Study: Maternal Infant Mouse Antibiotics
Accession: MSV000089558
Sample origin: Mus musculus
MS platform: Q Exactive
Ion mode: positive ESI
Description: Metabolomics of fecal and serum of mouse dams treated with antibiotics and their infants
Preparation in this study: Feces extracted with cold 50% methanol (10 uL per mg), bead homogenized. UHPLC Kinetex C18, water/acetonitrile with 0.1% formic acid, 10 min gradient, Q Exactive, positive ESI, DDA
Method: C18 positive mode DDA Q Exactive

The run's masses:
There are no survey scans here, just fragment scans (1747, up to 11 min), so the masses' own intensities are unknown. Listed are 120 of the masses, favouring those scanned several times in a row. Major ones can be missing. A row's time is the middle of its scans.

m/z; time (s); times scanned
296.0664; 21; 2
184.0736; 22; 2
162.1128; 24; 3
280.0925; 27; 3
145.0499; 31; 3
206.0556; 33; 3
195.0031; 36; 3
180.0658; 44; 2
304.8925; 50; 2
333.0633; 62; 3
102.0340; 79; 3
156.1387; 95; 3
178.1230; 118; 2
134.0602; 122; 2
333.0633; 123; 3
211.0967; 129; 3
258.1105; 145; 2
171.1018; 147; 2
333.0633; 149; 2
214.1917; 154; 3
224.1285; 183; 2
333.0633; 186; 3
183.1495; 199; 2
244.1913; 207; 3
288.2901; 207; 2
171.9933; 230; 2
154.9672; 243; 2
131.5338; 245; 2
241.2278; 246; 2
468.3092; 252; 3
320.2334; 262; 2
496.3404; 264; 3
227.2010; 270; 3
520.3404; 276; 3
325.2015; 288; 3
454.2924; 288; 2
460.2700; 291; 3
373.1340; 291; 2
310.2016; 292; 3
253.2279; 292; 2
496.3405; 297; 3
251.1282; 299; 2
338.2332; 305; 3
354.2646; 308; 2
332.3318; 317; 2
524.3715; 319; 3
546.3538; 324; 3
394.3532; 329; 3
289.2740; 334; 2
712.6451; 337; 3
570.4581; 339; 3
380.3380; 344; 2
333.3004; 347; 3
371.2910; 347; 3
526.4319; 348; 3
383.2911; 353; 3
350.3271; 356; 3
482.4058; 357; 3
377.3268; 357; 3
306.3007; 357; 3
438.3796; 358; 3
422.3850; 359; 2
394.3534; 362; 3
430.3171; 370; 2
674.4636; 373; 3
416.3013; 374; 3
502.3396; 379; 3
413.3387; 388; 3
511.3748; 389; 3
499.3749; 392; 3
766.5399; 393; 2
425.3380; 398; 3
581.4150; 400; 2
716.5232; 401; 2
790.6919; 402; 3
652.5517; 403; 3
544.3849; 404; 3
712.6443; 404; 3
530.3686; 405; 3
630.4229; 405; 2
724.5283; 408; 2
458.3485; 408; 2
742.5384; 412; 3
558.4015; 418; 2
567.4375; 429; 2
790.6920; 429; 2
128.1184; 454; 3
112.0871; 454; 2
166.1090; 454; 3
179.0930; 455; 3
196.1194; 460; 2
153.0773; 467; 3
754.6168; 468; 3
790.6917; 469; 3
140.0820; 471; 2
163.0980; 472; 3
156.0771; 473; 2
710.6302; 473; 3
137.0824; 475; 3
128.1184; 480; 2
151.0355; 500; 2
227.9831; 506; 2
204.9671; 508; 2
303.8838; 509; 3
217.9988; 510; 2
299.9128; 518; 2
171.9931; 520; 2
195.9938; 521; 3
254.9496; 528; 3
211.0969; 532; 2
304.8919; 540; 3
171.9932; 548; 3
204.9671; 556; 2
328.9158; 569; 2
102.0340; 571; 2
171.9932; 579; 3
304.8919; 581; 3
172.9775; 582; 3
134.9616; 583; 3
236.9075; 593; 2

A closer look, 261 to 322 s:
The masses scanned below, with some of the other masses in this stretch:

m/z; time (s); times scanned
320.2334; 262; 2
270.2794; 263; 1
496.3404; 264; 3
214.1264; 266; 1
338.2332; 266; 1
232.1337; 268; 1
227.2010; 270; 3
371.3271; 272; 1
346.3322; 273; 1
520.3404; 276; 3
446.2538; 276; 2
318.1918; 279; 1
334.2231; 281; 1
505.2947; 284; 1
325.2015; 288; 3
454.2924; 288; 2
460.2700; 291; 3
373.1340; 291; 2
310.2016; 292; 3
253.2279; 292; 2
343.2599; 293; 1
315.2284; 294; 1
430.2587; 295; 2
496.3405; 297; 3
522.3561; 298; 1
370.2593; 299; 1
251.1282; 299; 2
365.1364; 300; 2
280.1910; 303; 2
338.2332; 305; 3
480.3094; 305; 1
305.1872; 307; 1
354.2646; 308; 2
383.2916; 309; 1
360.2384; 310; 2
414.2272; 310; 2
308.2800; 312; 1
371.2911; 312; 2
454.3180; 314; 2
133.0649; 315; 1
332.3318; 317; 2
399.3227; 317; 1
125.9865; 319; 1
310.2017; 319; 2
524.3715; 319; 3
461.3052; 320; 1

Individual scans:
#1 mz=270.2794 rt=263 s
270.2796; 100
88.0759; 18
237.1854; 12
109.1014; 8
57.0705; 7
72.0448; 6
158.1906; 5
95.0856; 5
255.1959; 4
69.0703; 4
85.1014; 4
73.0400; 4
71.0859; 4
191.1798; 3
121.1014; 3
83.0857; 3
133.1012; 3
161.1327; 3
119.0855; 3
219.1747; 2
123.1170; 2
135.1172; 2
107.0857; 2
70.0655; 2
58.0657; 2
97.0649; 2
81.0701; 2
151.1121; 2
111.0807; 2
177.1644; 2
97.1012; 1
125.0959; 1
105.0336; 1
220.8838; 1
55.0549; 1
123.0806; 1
Ion formula probably C17H36NO+. (p = 0.53).
Peak formulas, by exact mass:
55.0549 C4H7+
57.0705 C4H9+
58.0657 C3H8N+
69.0703 C5H9+
70.0655 C4H8N+
71.0859 C5H11+
72.0448 C3H6NO+
81.0701 C6H9+
83.0857 C6H11+
85.1014 C6H13+
88.0759 C4H10NO+
95.0856 C7H11+
97.0649 C6H9O+
97.1012 C7H13+
107.0857 C8H11+
109.1014 C8H13+
111.0807 C7H11O+
121.1014 C9H13+
123.1170 C9H15+
125.0959 C8H13O+
135.1172 C10H15+
158.1906 C10H24N+
270.2796 precursor

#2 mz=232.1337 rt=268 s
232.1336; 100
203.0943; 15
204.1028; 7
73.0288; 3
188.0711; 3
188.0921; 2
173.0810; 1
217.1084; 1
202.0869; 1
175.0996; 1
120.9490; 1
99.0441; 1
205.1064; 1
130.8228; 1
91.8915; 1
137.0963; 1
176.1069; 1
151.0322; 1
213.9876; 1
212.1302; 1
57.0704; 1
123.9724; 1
C14H17NO2, [M+H]+: 7-Diethylamino-4-methylcoumarin or an isomer (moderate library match). CCN(CC)c1ccc2c(C)cc(=O)oc2c1. Belongs to Phenylpropanoids and polyketides > Coumarins and derivatives.
Peak formulas, by exact mass:
176.1069 C11H14NO+ loss of C3H4O
188.0711 C11H10NO2+ loss of C3H8
202.0869 C12H12NO2+ loss of C2H6
203.0943 C12H13NO2+•
204.1028 C12H14NO2+ loss of C2H4
232.1336 precursor

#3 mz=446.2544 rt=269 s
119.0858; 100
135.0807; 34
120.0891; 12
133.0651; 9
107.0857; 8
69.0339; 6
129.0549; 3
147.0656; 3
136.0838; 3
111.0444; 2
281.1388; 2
The ion is C25H36NO6+. (p = 1.00).
Peak formulas, by exact mass:
69.0339 C4H5O+
107.0857 C8H11+
119.0858 C9H11+
133.0651 C9H9O+
135.0807 C9H11O+

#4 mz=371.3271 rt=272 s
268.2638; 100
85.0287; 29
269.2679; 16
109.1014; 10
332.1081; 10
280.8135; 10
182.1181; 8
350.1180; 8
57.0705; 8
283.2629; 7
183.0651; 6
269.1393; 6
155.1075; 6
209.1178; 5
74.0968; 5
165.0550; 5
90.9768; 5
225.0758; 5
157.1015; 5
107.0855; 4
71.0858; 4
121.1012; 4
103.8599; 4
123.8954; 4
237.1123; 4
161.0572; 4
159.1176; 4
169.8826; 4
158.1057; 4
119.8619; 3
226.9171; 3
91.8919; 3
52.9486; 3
The ion is C21H43N2O3+. (p = 0.98).
Peak formulas, by exact mass:
57.0705 C4H9+
71.0858 C5H11+
74.0968 C4H12N+
85.0287 C4H5O2+
107.0855 C8H11+
109.1014 C8H13+
121.1012 C9H13+
155.1075 C9H15O2+
157.1015 C12H13+
182.1181 C10H16NO2+
268.2638 C17H34NO+
283.2629 C18H35O2+ loss of C3H8N2O

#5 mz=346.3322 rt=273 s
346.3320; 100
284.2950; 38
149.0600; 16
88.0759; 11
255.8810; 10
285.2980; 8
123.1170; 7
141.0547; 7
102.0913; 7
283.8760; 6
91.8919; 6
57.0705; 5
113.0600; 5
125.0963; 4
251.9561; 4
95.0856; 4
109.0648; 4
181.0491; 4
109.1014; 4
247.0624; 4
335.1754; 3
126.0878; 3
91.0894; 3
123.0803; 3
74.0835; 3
The ion is C20H44NO3+. (p = 1.00).
Chance of each structure for C20H43NO3 [M+H]+:
2-[2-(2-hydroxyethoxy)ethyl-tetradecylamino]ethanol, CCCCCCCCCCCCCCN(CCO)CCOCCO: 0.34
something else: 0.66
Peak formulas, by exact mass:
57.0705 C4H9+
88.0759 C4H10NO+
95.0856 C7H11+
102.0913 C5H12NO+
109.0648 C7H9O+
109.1014 C8H13+
113.0600 C6H9O2+
123.0803 C8H11O+
123.1170 C9H15+
125.0963 C8H13O+
284.2950 C18H38NO+ loss of C2H6O2
346.3320 precursor

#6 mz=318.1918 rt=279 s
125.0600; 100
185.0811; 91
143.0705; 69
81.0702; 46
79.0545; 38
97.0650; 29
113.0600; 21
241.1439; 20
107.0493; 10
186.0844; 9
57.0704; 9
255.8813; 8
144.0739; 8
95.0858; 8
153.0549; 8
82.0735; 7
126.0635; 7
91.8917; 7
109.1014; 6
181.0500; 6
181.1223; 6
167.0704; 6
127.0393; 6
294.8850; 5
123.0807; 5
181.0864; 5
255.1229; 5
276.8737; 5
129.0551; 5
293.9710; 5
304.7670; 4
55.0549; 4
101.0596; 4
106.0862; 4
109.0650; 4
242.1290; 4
C15H28NO6+; most likely C15H24O6 as [M+NH4]+. No structure assigned. (p = 0.96).
Peak formulas, by exact mass:
55.0549 C4H7+
57.0704 C4H9+
79.0545 C6H7+
81.0702 C6H9+
95.0858 C7H11+
97.0650 C6H9O+
101.0596 C5H9O2+
107.0493 C7H7O+
109.0650 C7H9O+
109.1014 C8H13+
113.0600 C6H9O2+
123.0807 C8H11O+
125.0600 C7H9O2+
127.0393 C6H7O3+
129.0551 C6H9O3+
143.0705 C7H11O3+
153.0549 C8H9O3+
167.0704 C9H11O3+
181.1223 C11H17O2+
185.0811 C9H13O4+
241.1439 C13H21O4+ loss of C2H7NO2
255.1229 C13H19O5+

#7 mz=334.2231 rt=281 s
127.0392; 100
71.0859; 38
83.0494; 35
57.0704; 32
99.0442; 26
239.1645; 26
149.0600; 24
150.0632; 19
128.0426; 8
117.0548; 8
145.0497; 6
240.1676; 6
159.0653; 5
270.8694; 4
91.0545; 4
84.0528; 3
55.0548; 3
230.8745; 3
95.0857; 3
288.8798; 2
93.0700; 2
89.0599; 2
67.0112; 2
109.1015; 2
C16H32NO6+; most likely C16H28O6 as [M+NH4]+. No structure assigned. (p = 0.98).
Peak formulas, by exact mass:
57.0704 C4H9+
71.0859 C5H11+
83.0494 C5H7O+
99.0442 C5H7O2+
117.0548 C5H9O3+
127.0392 C6H7O3+
145.0497 C6H9O4+
149.0600 C9H9O2+
159.0653 C7H11O4+
239.1645 C14H23O3+

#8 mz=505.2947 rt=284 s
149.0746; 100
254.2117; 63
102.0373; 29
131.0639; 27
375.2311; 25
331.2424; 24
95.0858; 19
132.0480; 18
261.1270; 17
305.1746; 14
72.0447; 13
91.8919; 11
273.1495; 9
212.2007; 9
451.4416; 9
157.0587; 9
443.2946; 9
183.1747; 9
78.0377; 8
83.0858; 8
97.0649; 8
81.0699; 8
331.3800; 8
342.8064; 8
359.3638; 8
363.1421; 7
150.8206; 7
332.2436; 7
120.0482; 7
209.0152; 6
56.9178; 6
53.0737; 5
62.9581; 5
Ion formula probably C24H45N2O7S+. (p = 0.53).
Chance of each structure for C24H44N2O7S [M+H]+:
CC(C)(CO)C(O)C(=O)NCCC(=O)NCCSC(=O)CCCCCCCCCCCC(=O)O (in silico): 0.11
something else: 0.89
Peak formulas, by exact mass:
72.0447 C3H6NO+
78.0377 C2H8NS+
81.0699 C6H9+
83.0858 C6H11+
95.0858 C7H11+
97.0649 C6H9O+
102.0373 C4H8NS+
120.0482 C4H10NOS+
131.0639 C5H11N2S+
132.0480 C5H10NOS+
149.0746 C5H13N2OS+
183.1747 C12H23O+
212.2007 C13H26NO+
254.2117 C15H28NO2+
273.1495 C17H21O3+
331.2424 C17H35N2O2S+
375.2311 C18H35N2O4S+
443.2946 C23H43N2O4S+ loss of CH2O3

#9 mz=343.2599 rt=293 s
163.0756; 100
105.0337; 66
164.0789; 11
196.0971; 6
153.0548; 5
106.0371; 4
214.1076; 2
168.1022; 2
C18H35N2O4+; most likely C18H31NO4 as [M+NH4]+. No structure assigned. (p = 0.86).
Peak formulas, by exact mass:
105.0337 C7H5O+
153.0548 C8H9O3+
163.0756 C10H11O2+

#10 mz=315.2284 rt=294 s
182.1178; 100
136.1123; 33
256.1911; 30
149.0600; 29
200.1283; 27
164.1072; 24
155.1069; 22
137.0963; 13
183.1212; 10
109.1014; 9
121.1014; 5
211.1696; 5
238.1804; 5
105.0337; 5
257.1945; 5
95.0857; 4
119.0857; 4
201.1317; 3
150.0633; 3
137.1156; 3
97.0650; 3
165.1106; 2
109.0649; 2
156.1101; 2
The ion is C16H31N2O4+. (p = 1.00).
Peak formulas, by exact mass:
95.0857 C7H11+
105.0337 C7H5O+
109.1014 C8H13+
121.1014 C9H13+
136.1123 C9H14N+
137.0963 C9H13O+
149.0600 C9H9O2+
155.1069 C9H15O2+
164.1072 C10H14NO+
182.1178 C10H16NO2+
200.1283 C10H18NO3+
211.1696 C13H23O2+
238.1804 C14H24NO2+ loss of C2H7NO2
256.1911 C14H26NO3+ loss of C2H5NO

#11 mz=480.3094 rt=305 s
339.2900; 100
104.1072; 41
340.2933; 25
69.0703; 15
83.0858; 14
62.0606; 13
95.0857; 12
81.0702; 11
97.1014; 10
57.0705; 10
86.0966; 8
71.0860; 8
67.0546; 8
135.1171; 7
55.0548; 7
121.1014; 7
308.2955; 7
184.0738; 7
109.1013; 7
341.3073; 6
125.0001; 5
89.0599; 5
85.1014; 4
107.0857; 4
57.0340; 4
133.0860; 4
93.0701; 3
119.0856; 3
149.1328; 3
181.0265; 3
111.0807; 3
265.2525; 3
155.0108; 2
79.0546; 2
The ion is C23H47NO7P+. (p = 1.00). Likely class: Glycerophospholipids.
Peak formulas, by exact mass:
55.0548 C4H7+
57.0340 C3H5O+
57.0705 C4H9+
62.0606 C2H8NO+
67.0546 C5H7+
69.0703 C5H9+
71.0860 C5H11+
81.0702 C6H9+
83.0858 C6H11+
85.1014 C6H13+
86.0966 C5H12N+
89.0599 C4H9O2+
95.0857 C7H11+
97.1014 C7H13+
104.1072 C5H14NO+
107.0857 C8H11+
109.1013 C8H13+
121.1014 C9H13+
125.0001 C2H6O4P+
135.1171 C10H15+
184.0738 C5H15NO4P+
308.2955 C20H38NO+
339.2900 C21H39O3+

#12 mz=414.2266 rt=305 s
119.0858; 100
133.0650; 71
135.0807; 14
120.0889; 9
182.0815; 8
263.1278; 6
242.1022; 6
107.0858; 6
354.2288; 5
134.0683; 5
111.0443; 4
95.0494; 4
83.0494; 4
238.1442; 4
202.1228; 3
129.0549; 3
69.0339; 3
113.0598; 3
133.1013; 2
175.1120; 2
The ion is C24H32NO5+. (p = 0.98).
Peak formulas, by exact mass:
83.0494 C5H7O+
95.0494 C6H7O+
107.0858 C8H11+
111.0443 C6H7O2+
119.0858 C9H11+
133.0650 C9H9O+
135.0807 C9H11O+
182.0815 C9H12NO3+
242.1022 C11H16NO5+
263.1278 C15H19O4+

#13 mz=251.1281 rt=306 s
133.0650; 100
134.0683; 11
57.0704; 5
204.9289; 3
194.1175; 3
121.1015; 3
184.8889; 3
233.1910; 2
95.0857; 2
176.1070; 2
C14H19O4+; most likely C14H18O4 as [M+H]+. No structure assigned. (p = 0.92).
Peak formulas, by exact mass:
57.0704 C4H9+
133.0650 C9H9O+

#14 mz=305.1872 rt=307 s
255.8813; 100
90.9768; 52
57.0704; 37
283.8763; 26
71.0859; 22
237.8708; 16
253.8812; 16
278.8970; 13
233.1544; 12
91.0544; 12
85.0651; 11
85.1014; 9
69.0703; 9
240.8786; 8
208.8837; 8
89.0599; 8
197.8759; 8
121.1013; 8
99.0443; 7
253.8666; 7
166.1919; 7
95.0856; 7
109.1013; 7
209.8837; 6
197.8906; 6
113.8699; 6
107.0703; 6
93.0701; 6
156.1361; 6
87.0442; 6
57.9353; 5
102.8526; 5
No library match. No confident formula. Small ions: 121.1013 C9H13+, 109.1013 C8H13+, 107.0703 C4H11O3+, 99.0443 C5H7O2+, 95.0856 C7H11+, 93.0701 C7H9+, 91.0544 C7H7+, 89.0599 C4H9O2+, 87.0442 C4H7O2+, 85.1014 C6H13+, 85.0651 C5H9O+, 71.0859 C5H11+, 69.0703 C5H9+, 57.0704 C4H9+.

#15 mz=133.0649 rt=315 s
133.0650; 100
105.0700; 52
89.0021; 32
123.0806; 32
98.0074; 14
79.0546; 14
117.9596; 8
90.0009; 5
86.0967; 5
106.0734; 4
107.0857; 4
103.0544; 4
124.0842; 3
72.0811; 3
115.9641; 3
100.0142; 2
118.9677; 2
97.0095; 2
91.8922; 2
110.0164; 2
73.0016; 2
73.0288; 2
The ion is C9H9O+. (p = 1.00). Likely class: Benzene and substituted derivatives.
Peak formulas, by exact mass:
79.0546 C6H7+ loss of C3H2O
103.0544 C8H7+ loss of CH2O
105.0700 C8H9+ loss of CO
133.0650 precursor

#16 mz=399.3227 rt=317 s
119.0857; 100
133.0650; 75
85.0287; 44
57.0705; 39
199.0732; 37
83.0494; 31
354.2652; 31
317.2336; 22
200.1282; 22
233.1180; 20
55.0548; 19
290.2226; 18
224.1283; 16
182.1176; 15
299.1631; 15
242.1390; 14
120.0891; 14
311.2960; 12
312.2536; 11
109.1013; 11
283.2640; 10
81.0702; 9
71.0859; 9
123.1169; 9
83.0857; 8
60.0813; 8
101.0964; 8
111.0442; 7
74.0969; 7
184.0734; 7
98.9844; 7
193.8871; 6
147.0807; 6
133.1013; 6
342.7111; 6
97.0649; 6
Ion formula probably C22H43N2O4+. This spectrum alone may not be enough to confirm it. (p = 0.56).
Peak formulas, by exact mass:
55.0548 C4H7+
57.0705 C4H9+
60.0813 C3H10N+
71.0859 C5H11+
74.0969 C4H12N+
81.0702 C6H9+
83.0494 C5H7O+
83.0857 C6H11+
85.0287 C4H5O2+
97.0649 C6H9O+
101.0964 C6H13O+
109.1013 C8H13+
111.0442 C6H7O2+
119.0857 C9H11+
123.1169 C9H15+
133.0650 C9H9O+
133.1013 C10H13+
147.0807 C10H11O+
182.1176 C10H16NO2+
200.1282 C10H18NO3+
242.1390 C12H20NO4+
283.2640 C18H35O2+
311.2960 C20H39O2+ loss of C2H4N2O2
312.2536 C18H34NO3+ loss of C4H9NO
354.2652 C20H36NO4+ loss of C2H7N

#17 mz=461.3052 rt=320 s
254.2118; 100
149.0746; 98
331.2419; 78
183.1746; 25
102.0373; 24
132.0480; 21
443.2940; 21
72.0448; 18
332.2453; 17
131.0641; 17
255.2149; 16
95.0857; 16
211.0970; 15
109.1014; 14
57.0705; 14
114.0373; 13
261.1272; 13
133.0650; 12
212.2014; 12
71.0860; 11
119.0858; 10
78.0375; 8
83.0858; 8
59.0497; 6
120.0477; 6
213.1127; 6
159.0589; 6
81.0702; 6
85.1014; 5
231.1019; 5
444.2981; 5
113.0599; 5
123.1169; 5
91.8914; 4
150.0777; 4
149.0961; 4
C23H45N2O5S+; most likely C23H44N2O5S as [M+H]+. No structure assigned. (p = 0.98).
Chance of each structure for C23H44N2O5S [M+H]+:
CCCCCCCCCCCC(=O)N(CCC(=O)NCCS)C(=O)C(O)C(C)(C)CO: 0.24
CCCCCCCCCCCC(=O)SCCNC(=O)CCNC(=O)C(O)C(C)(C)CO (in silico): 0.07
something else: 0.69
Peak formulas, by exact mass:
57.0705 C4H9+
59.0497 C3H7O+
71.0860 C5H11+
72.0448 C3H6NO+
78.0375 C2H8NS+
81.0702 C6H9+
83.0858 C6H11+
85.1014 C6H13+
95.0857 C7H11+
102.0373 C4H8NS+
109.1014 C8H13+
113.0599 C6H9O2+
114.0373 C5H8NS+
119.0858 C9H11+
120.0477 C4H10NOS+
123.1169 C9H15+
131.0641 C5H11N2S+
132.0480 C5H10NOS+
133.0650 C9H9O+
149.0746 C5H13N2OS+
149.0961 C10H13O+
159.0589 C6H11N2OS+
183.1746 C12H23O+
211.0970 C11H15O4+
212.2014 C13H26NO+
213.1127 C11H17O4+
231.1019 C14H15O3+
254.2118 C15H28NO2+
261.1272 C11H21N2O3S+
331.2419 C17H35N2O2S+
443.2940 C23H43N2O4S+ loss of H2O

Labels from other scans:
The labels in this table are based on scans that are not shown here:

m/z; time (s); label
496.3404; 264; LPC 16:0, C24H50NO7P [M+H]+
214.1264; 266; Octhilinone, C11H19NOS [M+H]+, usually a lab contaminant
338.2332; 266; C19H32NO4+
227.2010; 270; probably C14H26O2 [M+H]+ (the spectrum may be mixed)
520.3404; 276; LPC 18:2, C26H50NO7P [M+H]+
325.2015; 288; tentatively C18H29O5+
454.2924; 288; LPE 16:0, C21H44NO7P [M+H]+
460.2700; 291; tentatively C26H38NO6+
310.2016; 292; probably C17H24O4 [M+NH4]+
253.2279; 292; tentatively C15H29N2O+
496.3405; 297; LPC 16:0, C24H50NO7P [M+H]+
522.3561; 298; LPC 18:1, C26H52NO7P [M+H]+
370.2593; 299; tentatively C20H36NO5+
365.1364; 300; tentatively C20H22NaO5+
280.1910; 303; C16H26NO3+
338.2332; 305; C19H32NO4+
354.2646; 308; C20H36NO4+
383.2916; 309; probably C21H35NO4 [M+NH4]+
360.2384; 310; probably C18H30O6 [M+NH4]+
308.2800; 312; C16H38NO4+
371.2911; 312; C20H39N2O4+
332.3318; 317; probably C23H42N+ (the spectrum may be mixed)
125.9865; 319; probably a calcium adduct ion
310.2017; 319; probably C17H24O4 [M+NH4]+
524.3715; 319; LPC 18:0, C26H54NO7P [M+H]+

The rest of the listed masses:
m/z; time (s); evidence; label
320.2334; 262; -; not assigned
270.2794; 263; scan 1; tentatively C17H36NO+
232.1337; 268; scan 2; tentatively 7-Diethylamino-4-methylcoumarin or an isomer, C14H17NO2 [M+H]+, usually a lab contaminant
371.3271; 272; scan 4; C21H43N2O3+
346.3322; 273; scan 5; C20H44NO3+
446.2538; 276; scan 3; C25H36NO6+
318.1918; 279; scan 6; probably C15H24O6 [M+NH4]+
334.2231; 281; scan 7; probably C16H28O6 [M+NH4]+
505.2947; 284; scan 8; tentatively C24H45N2O7S+
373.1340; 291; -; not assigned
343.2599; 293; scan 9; probably C18H31NO4 [M+NH4]+
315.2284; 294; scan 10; C16H31N2O4+
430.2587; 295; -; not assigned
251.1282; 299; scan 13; probably C14H18O4 [M+H]+
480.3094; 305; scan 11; C23H47NO7P+
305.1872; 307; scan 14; not assigned
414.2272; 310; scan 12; C24H32NO5+
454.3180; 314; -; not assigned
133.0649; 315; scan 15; C9H9O+
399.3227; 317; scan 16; tentatively C22H43N2O4+
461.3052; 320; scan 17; probably C23H44N2O5S [M+H]+